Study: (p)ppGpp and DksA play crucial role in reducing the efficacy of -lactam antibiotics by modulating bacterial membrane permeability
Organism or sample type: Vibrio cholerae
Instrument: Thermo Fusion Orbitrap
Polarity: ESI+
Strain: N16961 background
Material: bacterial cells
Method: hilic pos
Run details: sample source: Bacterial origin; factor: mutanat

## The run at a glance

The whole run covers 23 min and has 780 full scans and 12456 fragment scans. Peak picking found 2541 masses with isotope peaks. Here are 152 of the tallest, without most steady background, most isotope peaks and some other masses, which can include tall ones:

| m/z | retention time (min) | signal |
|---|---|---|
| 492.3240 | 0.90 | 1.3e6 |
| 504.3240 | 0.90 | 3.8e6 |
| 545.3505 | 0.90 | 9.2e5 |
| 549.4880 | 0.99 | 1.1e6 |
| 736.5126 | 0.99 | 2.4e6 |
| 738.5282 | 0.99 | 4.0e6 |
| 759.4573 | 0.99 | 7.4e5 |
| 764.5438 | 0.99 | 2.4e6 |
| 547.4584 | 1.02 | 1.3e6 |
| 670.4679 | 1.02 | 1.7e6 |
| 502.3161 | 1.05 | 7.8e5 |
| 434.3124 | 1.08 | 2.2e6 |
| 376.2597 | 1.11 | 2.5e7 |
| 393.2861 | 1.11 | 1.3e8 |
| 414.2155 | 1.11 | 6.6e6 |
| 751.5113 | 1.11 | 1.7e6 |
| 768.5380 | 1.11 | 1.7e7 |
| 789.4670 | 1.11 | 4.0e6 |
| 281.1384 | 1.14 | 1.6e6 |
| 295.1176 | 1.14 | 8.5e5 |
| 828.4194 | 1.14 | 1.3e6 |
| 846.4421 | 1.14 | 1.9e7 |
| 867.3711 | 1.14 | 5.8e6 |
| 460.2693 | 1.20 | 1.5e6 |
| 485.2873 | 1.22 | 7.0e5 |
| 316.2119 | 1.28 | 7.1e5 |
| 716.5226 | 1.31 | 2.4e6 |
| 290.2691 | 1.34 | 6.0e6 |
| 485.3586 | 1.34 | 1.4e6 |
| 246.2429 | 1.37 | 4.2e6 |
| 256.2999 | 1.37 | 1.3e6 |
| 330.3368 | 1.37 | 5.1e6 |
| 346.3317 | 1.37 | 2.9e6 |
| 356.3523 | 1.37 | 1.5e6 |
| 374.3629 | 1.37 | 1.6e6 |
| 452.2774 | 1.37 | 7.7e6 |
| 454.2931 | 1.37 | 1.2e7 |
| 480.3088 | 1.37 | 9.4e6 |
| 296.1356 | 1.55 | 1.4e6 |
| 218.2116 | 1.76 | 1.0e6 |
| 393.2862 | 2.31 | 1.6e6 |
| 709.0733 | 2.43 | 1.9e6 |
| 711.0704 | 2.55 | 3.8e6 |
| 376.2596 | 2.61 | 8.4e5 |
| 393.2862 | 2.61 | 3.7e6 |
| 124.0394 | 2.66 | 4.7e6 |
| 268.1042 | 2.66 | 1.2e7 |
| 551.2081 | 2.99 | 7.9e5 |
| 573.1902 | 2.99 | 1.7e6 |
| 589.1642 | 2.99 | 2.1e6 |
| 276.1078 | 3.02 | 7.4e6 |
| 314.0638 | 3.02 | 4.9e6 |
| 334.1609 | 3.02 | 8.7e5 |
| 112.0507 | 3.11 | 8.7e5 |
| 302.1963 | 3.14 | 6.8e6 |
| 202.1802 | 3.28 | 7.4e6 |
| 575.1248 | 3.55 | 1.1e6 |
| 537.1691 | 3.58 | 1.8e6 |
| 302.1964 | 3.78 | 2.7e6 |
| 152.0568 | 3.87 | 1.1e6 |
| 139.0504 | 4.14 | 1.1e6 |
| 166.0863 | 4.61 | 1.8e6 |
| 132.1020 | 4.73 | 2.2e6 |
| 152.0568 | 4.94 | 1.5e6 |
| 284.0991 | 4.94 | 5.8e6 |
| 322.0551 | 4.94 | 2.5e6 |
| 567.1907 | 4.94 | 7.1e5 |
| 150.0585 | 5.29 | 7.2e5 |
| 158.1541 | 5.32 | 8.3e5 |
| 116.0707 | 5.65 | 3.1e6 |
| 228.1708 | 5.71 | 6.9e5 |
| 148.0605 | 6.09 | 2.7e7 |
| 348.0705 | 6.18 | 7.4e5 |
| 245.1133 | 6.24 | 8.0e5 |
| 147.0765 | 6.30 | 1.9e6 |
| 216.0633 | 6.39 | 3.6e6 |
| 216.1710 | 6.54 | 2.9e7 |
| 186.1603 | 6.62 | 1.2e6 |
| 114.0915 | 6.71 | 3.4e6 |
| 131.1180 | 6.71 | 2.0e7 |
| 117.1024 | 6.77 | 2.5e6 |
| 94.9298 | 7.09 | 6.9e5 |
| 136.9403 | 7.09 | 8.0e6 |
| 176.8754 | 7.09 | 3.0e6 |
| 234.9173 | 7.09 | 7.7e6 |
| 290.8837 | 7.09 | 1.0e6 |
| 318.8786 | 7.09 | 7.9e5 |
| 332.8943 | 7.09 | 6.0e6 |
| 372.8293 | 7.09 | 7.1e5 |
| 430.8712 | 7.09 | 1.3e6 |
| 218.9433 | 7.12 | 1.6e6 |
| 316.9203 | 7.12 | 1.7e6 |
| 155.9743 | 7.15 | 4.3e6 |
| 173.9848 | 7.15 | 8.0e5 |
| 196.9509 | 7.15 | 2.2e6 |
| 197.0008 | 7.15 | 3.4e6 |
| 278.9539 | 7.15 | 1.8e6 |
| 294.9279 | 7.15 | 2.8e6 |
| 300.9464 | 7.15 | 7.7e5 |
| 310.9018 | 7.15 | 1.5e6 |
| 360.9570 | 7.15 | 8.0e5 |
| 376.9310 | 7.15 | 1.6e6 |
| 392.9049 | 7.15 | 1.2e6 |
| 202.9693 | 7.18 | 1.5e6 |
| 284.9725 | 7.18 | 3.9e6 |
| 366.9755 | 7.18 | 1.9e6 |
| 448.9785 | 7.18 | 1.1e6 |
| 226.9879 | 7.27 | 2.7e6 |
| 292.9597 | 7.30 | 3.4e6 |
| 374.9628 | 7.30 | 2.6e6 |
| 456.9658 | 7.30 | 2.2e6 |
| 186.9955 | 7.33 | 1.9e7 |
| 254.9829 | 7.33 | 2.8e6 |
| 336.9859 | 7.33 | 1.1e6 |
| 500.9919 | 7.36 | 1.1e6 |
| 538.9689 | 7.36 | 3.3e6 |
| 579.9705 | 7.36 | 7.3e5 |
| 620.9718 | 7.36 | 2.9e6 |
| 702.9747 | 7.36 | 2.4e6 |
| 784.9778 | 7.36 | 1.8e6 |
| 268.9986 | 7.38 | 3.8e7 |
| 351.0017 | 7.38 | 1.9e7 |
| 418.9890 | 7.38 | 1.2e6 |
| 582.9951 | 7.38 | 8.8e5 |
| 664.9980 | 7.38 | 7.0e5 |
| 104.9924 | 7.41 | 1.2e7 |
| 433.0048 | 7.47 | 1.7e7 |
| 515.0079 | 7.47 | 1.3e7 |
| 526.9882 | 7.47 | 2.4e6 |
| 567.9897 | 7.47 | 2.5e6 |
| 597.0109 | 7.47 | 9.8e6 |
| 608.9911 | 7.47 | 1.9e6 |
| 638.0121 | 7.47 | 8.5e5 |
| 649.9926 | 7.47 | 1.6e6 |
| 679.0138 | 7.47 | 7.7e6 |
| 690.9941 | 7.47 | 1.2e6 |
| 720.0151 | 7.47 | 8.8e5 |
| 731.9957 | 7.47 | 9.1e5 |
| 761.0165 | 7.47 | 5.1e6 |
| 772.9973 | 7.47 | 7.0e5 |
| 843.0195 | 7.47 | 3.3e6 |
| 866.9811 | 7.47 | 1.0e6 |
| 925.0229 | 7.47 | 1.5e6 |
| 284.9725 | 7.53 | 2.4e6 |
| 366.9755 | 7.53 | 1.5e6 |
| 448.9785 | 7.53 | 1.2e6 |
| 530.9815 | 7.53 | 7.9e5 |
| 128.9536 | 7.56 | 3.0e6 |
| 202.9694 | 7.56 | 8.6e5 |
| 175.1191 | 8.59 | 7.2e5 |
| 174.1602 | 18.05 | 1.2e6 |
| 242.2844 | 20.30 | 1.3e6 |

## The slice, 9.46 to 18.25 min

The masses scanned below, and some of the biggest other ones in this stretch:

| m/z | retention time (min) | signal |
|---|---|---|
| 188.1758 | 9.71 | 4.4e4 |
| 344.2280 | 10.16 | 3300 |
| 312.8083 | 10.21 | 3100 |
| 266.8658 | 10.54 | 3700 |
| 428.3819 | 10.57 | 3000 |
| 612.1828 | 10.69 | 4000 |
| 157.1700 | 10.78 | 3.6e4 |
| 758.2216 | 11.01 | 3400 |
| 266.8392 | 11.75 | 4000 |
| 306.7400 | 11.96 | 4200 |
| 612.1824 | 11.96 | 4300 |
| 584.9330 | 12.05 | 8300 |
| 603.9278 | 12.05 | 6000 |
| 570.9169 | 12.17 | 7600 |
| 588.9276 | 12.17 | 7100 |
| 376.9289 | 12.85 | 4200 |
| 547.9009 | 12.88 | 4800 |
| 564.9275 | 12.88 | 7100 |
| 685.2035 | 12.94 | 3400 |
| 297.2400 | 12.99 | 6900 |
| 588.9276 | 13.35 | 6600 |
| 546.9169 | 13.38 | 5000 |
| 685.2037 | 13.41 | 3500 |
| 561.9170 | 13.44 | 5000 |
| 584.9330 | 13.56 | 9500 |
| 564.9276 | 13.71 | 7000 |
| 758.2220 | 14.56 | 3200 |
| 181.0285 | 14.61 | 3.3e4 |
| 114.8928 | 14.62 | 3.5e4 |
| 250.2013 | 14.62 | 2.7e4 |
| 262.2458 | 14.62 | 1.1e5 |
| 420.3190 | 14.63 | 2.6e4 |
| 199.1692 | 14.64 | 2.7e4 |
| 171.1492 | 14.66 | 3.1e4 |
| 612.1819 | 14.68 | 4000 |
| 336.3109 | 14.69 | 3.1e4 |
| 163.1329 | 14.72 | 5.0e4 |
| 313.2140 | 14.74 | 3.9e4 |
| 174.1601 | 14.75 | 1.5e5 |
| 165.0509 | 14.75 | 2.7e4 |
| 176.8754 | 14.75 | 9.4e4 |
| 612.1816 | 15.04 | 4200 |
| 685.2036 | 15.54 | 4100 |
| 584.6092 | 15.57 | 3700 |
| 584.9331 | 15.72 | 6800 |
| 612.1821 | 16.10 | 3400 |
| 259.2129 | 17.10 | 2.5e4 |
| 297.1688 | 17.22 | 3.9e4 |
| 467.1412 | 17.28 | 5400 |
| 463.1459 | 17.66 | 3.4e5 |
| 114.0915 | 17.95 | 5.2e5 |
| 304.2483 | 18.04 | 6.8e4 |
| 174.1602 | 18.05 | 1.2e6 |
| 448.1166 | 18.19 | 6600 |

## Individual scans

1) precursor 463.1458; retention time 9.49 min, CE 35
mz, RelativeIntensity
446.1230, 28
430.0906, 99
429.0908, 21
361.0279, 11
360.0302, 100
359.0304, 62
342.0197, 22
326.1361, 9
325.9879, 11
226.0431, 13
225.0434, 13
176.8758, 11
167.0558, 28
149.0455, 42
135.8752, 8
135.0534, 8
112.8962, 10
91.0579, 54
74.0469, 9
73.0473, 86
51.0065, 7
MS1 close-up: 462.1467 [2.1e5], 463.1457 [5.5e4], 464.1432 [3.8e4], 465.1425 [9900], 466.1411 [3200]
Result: Reads as siloxane background ion.

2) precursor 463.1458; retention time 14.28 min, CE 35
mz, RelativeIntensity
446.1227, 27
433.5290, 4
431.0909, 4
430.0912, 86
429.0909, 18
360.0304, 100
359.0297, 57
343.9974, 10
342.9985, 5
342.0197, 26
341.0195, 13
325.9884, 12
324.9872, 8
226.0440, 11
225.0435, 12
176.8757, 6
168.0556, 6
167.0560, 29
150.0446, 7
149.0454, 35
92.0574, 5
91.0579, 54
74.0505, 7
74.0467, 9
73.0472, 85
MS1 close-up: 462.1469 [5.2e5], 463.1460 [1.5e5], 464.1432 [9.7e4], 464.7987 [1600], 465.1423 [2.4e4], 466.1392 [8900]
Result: Reads as siloxane background ion.

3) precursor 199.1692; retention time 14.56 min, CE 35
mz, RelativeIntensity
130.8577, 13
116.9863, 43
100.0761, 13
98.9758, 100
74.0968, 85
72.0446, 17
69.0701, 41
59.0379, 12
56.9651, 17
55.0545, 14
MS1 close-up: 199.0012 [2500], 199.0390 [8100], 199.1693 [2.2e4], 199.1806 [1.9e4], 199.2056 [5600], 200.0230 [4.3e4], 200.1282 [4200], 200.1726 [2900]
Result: Tentative composition C12H23O2+. Much of the strong signal is not assigned to this ion. The spectrum may be mixed.

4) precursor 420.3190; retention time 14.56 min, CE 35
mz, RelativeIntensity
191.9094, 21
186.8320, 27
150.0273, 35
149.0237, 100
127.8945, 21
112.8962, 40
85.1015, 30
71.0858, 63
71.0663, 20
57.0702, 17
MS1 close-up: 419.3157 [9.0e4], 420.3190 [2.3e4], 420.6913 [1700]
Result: [M+H]+ of C26H42O4; a weak lead is Diisononyl phthalate, CC(C)CCCCCCOC(=O)c1ccccc1C(=O)OCCCCCCC(C)C or something close to it. Class: Benzene and substituted derivatives. The selected precursor is its M+1 isotope peak.

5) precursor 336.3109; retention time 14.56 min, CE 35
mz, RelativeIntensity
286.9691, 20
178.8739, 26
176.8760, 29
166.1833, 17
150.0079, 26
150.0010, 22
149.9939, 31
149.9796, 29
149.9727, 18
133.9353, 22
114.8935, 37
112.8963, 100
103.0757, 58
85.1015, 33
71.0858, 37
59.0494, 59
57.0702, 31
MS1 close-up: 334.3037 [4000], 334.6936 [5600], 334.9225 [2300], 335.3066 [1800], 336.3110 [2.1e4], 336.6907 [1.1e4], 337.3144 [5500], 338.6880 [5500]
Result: Likely formula C18H38O4 ([M+NH4]+, ion C18H42NO4+). Much of the strong signal is not assigned to this ion.

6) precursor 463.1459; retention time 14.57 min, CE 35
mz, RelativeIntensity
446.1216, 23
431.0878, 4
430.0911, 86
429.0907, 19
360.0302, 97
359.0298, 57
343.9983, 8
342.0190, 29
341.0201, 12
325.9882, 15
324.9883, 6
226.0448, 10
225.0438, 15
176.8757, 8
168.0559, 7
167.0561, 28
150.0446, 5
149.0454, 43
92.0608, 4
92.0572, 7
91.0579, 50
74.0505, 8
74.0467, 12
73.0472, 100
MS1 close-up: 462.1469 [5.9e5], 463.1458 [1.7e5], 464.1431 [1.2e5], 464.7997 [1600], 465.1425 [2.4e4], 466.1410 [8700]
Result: Reads as siloxane background ion.

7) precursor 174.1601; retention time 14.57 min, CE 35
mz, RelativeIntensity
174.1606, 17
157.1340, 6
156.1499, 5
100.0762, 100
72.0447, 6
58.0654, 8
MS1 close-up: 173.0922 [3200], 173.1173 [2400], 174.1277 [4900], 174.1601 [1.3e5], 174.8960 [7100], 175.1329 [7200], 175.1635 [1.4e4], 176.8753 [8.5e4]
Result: Tentatively N-[3-(3-aminopropylamino)propyl]acetamide, CC(=O)NCCCNCCCN (C8H19N3O, [M+H]+). Class: Carboxylic acids and derivatives.
Peak assignments: 58.0654 C3H8N+ | 72.0447 C3H6NO+ | 100.0762 C5H10NO+ | 156.1499 C8H18N3+ | 157.1340 C8H17N2O+ | 174.1606 C8H20N3O+ (precursor)
Structure candidates for C8H19N3O [M+H]+, most likely first: N-[3-(3-aminopropylamino)propyl]acetamide, CC(=O)NCCCNCCCN, p=52% | other, p=48%

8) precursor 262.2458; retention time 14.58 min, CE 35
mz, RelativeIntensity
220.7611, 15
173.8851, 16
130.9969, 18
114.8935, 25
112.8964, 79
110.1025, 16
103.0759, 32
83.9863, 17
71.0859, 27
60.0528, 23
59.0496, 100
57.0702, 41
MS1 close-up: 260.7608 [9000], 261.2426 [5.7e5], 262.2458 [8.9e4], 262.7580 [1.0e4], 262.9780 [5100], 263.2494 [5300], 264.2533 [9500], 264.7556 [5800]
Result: The ion is C15H33O3+. The selected precursor is its M+1 isotope peak.

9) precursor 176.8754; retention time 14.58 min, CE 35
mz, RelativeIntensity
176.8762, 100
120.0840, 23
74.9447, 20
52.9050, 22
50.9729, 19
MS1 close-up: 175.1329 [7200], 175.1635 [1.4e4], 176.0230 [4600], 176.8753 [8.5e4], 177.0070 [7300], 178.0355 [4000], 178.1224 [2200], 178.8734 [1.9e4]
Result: Reads as inorganic or metal-containing ion.

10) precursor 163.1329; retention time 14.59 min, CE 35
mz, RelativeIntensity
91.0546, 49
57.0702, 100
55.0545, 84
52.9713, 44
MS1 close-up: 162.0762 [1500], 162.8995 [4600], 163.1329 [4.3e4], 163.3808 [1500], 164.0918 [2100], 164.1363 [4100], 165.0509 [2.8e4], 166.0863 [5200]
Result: Likely formula C8H18O3 ([M+H]+, ion C8H19O3+).
Peak assignments: 55.0545 C4H7+ | 57.0702 C4H9+
Structure candidates for C8H18O3 [M+H]+, most likely first: CC(O)CCOCCC(C)O, p=35% | 2-hydroperoxyoctan-1-ol, CCCCCCC(CO)OO, p=6% | other, p=59%

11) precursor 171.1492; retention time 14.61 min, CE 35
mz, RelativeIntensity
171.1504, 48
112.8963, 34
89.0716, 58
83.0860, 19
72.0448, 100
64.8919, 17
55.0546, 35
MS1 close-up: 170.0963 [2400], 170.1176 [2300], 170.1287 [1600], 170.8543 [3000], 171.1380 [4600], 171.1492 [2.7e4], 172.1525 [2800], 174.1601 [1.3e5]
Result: Tentatively 3-Cyclohexyl-1,1-dimethylurea, CN(C)C(=O)NC1CCCCC1 (C9H18N2O, [M+H]+).
Peak assignments: 55.0546 C4H7+ | 72.0448 C3H6NO+ | 83.0860 C6H11+ | 89.0716 C3H9N2O+ | 171.1504 C9H19N2O+ (precursor)
Structure candidates for C9H18N2O [M+H]+, most likely first: 3-Cyclohexyl-1,1-dimethylurea, CN(C)C(=O)NC1CCCCC1, p=60% | N,N,4,4,6-pentamethyl-5,6-dihydro-1,3-oxazin-2-amine, CC1CC(C)(C)N=C(N(C)C)O1, p=5% | other, p=35%

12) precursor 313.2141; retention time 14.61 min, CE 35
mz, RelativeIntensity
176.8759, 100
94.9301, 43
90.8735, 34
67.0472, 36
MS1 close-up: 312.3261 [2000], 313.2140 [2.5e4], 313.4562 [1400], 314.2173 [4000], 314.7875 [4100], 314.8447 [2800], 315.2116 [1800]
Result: The ion is C16H34KO3+. Another ion of the same compound would help confirm this. Much of the strong signal is not assigned to this ion.

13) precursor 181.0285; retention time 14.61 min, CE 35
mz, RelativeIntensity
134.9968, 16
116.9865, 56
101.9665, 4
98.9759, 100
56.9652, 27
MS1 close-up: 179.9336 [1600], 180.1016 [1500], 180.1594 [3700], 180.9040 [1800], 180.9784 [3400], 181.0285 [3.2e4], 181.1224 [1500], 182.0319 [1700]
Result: Reads as inorganic or metal-containing ion.

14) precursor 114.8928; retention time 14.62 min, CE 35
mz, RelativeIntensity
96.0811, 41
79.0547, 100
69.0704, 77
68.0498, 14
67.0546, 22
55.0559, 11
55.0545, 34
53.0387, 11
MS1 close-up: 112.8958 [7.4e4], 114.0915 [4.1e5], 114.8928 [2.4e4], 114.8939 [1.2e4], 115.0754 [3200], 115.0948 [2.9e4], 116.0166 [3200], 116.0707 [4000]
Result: No confident formula. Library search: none. The spectrum may be mixed.

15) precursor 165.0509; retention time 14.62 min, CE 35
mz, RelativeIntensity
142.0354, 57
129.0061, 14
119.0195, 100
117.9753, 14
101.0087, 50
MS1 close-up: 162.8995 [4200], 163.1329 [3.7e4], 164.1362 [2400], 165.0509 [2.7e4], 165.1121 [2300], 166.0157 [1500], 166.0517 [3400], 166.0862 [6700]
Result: Reads as magnesium adduct ion (MgC6H9N2O2+).

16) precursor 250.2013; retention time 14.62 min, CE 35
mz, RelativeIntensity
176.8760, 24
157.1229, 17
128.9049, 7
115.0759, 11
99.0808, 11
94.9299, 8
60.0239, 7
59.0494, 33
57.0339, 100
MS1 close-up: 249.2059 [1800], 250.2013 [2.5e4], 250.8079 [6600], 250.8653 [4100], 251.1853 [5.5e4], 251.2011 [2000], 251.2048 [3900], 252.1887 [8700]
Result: Tentative composition C12H28NO4+.
Peak assignments: 57.0339 C3H5O+ | 59.0494 C3H7O+ | 99.0808 C6H11O+ | 115.0759 C6H11O2+ | 157.1229 C9H17O2+
Structure candidates for C12H24O4 [M+NH4]+, most likely first: C=CCOCC(C)OCC(C)OCC(C)O, p=31% | 2-[2-(2-prop-2-enoxypropoxy)propoxy]propan-1-ol, C=CCOC(C)COC(C)COC(C)CO, p=5% | other, p=64%

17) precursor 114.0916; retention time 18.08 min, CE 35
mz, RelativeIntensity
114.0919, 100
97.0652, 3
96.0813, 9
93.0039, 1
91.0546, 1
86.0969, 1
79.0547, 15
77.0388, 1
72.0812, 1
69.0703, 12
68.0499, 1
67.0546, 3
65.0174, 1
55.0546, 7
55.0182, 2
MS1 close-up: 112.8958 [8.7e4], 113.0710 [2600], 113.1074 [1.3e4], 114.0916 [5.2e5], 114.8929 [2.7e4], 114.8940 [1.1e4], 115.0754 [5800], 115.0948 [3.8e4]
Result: The ion is C6H12NO+.
Peak assignments: 55.0182 C3H3O+ | 55.0546 C4H7+ | 67.0546 C5H7+ | 68.0499 C4H6N+ | 69.0703 C5H9+ | 72.0812 C4H10N+ | 79.0547 C6H7+ | 86.0969 C5H12N+ | 96.0813 C6H10N+ | 97.0652 C6H9O+ | 114.0919 C6H12NO+ (precursor)

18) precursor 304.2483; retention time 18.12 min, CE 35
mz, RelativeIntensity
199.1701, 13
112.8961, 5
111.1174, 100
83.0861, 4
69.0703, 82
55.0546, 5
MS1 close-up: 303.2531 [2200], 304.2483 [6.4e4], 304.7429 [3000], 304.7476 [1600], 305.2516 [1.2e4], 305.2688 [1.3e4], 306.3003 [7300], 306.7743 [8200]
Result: The ion is C16H34NO4+. Class: Carboxylic acids and derivatives.
Peak assignments: 55.0546 C4H7+ | 69.0703 C5H9+ | 83.0861 C6H11+ | 111.1174 C8H15+ | 199.1701 C12H23O2+

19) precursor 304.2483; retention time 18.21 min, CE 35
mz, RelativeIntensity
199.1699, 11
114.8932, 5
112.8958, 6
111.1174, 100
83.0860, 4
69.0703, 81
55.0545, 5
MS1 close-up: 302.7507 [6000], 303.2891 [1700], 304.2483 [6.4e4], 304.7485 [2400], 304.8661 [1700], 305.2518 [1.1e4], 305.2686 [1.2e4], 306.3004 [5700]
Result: [M+NH4]+ of C16H30O4: 2,2,4-Trimethyl-1,3-pentadienol diisobutyrate, CC(C)C(=O)OCC(C)(C)C(OC(=O)C(C)C)C(C)C. Class: Carboxylic acids and derivatives.
Peak assignments: 55.0545 C4H7+ | 69.0703 C5H9+ | 83.0860 C6H11+ | 111.1174 C8H15+ | 199.1699 C12H23O2+
Structure candidates for C16H30O4 [M+NH4]+, most likely first: 2,2,4-Trimethyl-1,3-pentadienol diisobutyrate, CC(C)C(=O)OCC(C)(C)C(OC(=O)C(C)C)C(C)C, p=91% | other, p=9%

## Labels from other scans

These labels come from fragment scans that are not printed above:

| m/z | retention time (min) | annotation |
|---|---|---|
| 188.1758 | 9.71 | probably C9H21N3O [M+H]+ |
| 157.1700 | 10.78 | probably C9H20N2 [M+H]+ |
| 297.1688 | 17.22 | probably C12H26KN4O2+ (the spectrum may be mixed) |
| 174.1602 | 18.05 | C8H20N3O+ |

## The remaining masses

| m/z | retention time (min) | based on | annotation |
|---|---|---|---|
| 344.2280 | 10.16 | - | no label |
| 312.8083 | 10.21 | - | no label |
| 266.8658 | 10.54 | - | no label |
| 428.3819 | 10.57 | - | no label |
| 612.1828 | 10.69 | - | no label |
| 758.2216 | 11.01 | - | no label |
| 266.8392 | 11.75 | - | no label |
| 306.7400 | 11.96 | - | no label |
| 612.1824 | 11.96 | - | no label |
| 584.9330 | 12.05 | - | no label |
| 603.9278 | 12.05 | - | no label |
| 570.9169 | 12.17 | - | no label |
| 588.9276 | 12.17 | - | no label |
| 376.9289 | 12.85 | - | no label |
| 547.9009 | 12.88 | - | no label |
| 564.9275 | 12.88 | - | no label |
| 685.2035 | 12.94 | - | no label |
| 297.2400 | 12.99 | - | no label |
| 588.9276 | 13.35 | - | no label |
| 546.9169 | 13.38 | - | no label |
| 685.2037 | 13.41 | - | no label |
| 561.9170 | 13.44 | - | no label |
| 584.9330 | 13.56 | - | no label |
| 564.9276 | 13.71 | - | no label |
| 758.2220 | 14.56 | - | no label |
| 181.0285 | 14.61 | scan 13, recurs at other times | probably an inorganic or metal-containing ion (perhaps background, or a peak's tail) |
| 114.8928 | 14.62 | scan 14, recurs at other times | no label (perhaps background, or a peak's tail) |
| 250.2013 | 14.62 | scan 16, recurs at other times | tentatively C12H28NO4+ (perhaps background, or a peak's tail) |
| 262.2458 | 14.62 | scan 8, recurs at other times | perhaps an isotope peak of C15H33O3+ (perhaps background, or a peak's tail) |
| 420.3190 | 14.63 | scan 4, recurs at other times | perhaps an isotope peak of C26H43O4+ (perhaps background, or a peak's tail) |
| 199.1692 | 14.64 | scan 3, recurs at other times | tentatively C12H23O2+ (the spectrum may be mixed) (perhaps background, or a peak's tail) |
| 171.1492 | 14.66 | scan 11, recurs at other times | tentatively 3-Cyclohexyl-1,1-dimethylurea, C9H18N2O [M+H]+ (perhaps background, or a peak's tail) |
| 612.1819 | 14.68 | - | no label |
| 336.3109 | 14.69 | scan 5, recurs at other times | probably C18H38O4 [M+NH4]+ (the spectrum may be mixed) (perhaps background, or a peak's tail) |
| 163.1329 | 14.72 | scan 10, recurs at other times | probably C8H18O3 [M+H]+ (perhaps background, or a peak's tail) |
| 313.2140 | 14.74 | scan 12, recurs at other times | probably C16H34KO3+ (the spectrum may be mixed) (perhaps background, or a peak's tail) |
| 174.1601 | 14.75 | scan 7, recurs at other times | tentatively N-[3-(3-aminopropylamino)propyl]acetamide, C8H19N3O [M+H]+ (perhaps background, or a peak's tail) |
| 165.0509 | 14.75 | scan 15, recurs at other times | probably a magnesium adduct ion (perhaps background, or a peak's tail) |
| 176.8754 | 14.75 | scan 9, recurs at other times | probably an inorganic or metal-containing ion (perhaps background, or a peak's tail) |
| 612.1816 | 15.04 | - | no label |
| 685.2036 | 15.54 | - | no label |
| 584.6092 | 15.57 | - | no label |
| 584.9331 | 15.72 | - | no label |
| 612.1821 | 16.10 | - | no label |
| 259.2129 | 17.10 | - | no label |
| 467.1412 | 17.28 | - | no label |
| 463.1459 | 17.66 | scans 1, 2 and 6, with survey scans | probably an isotope peak of 462.1469 |
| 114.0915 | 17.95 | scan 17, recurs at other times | C6H12NO+ (perhaps background, or a peak's tail) |
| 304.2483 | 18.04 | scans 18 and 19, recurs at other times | 2,2,4-Trimethyl-1,3-pentadienol diisobutyrate, C16H30O4 [M+NH4]+, usually a lab contaminant (perhaps background, or a peak's tail) |
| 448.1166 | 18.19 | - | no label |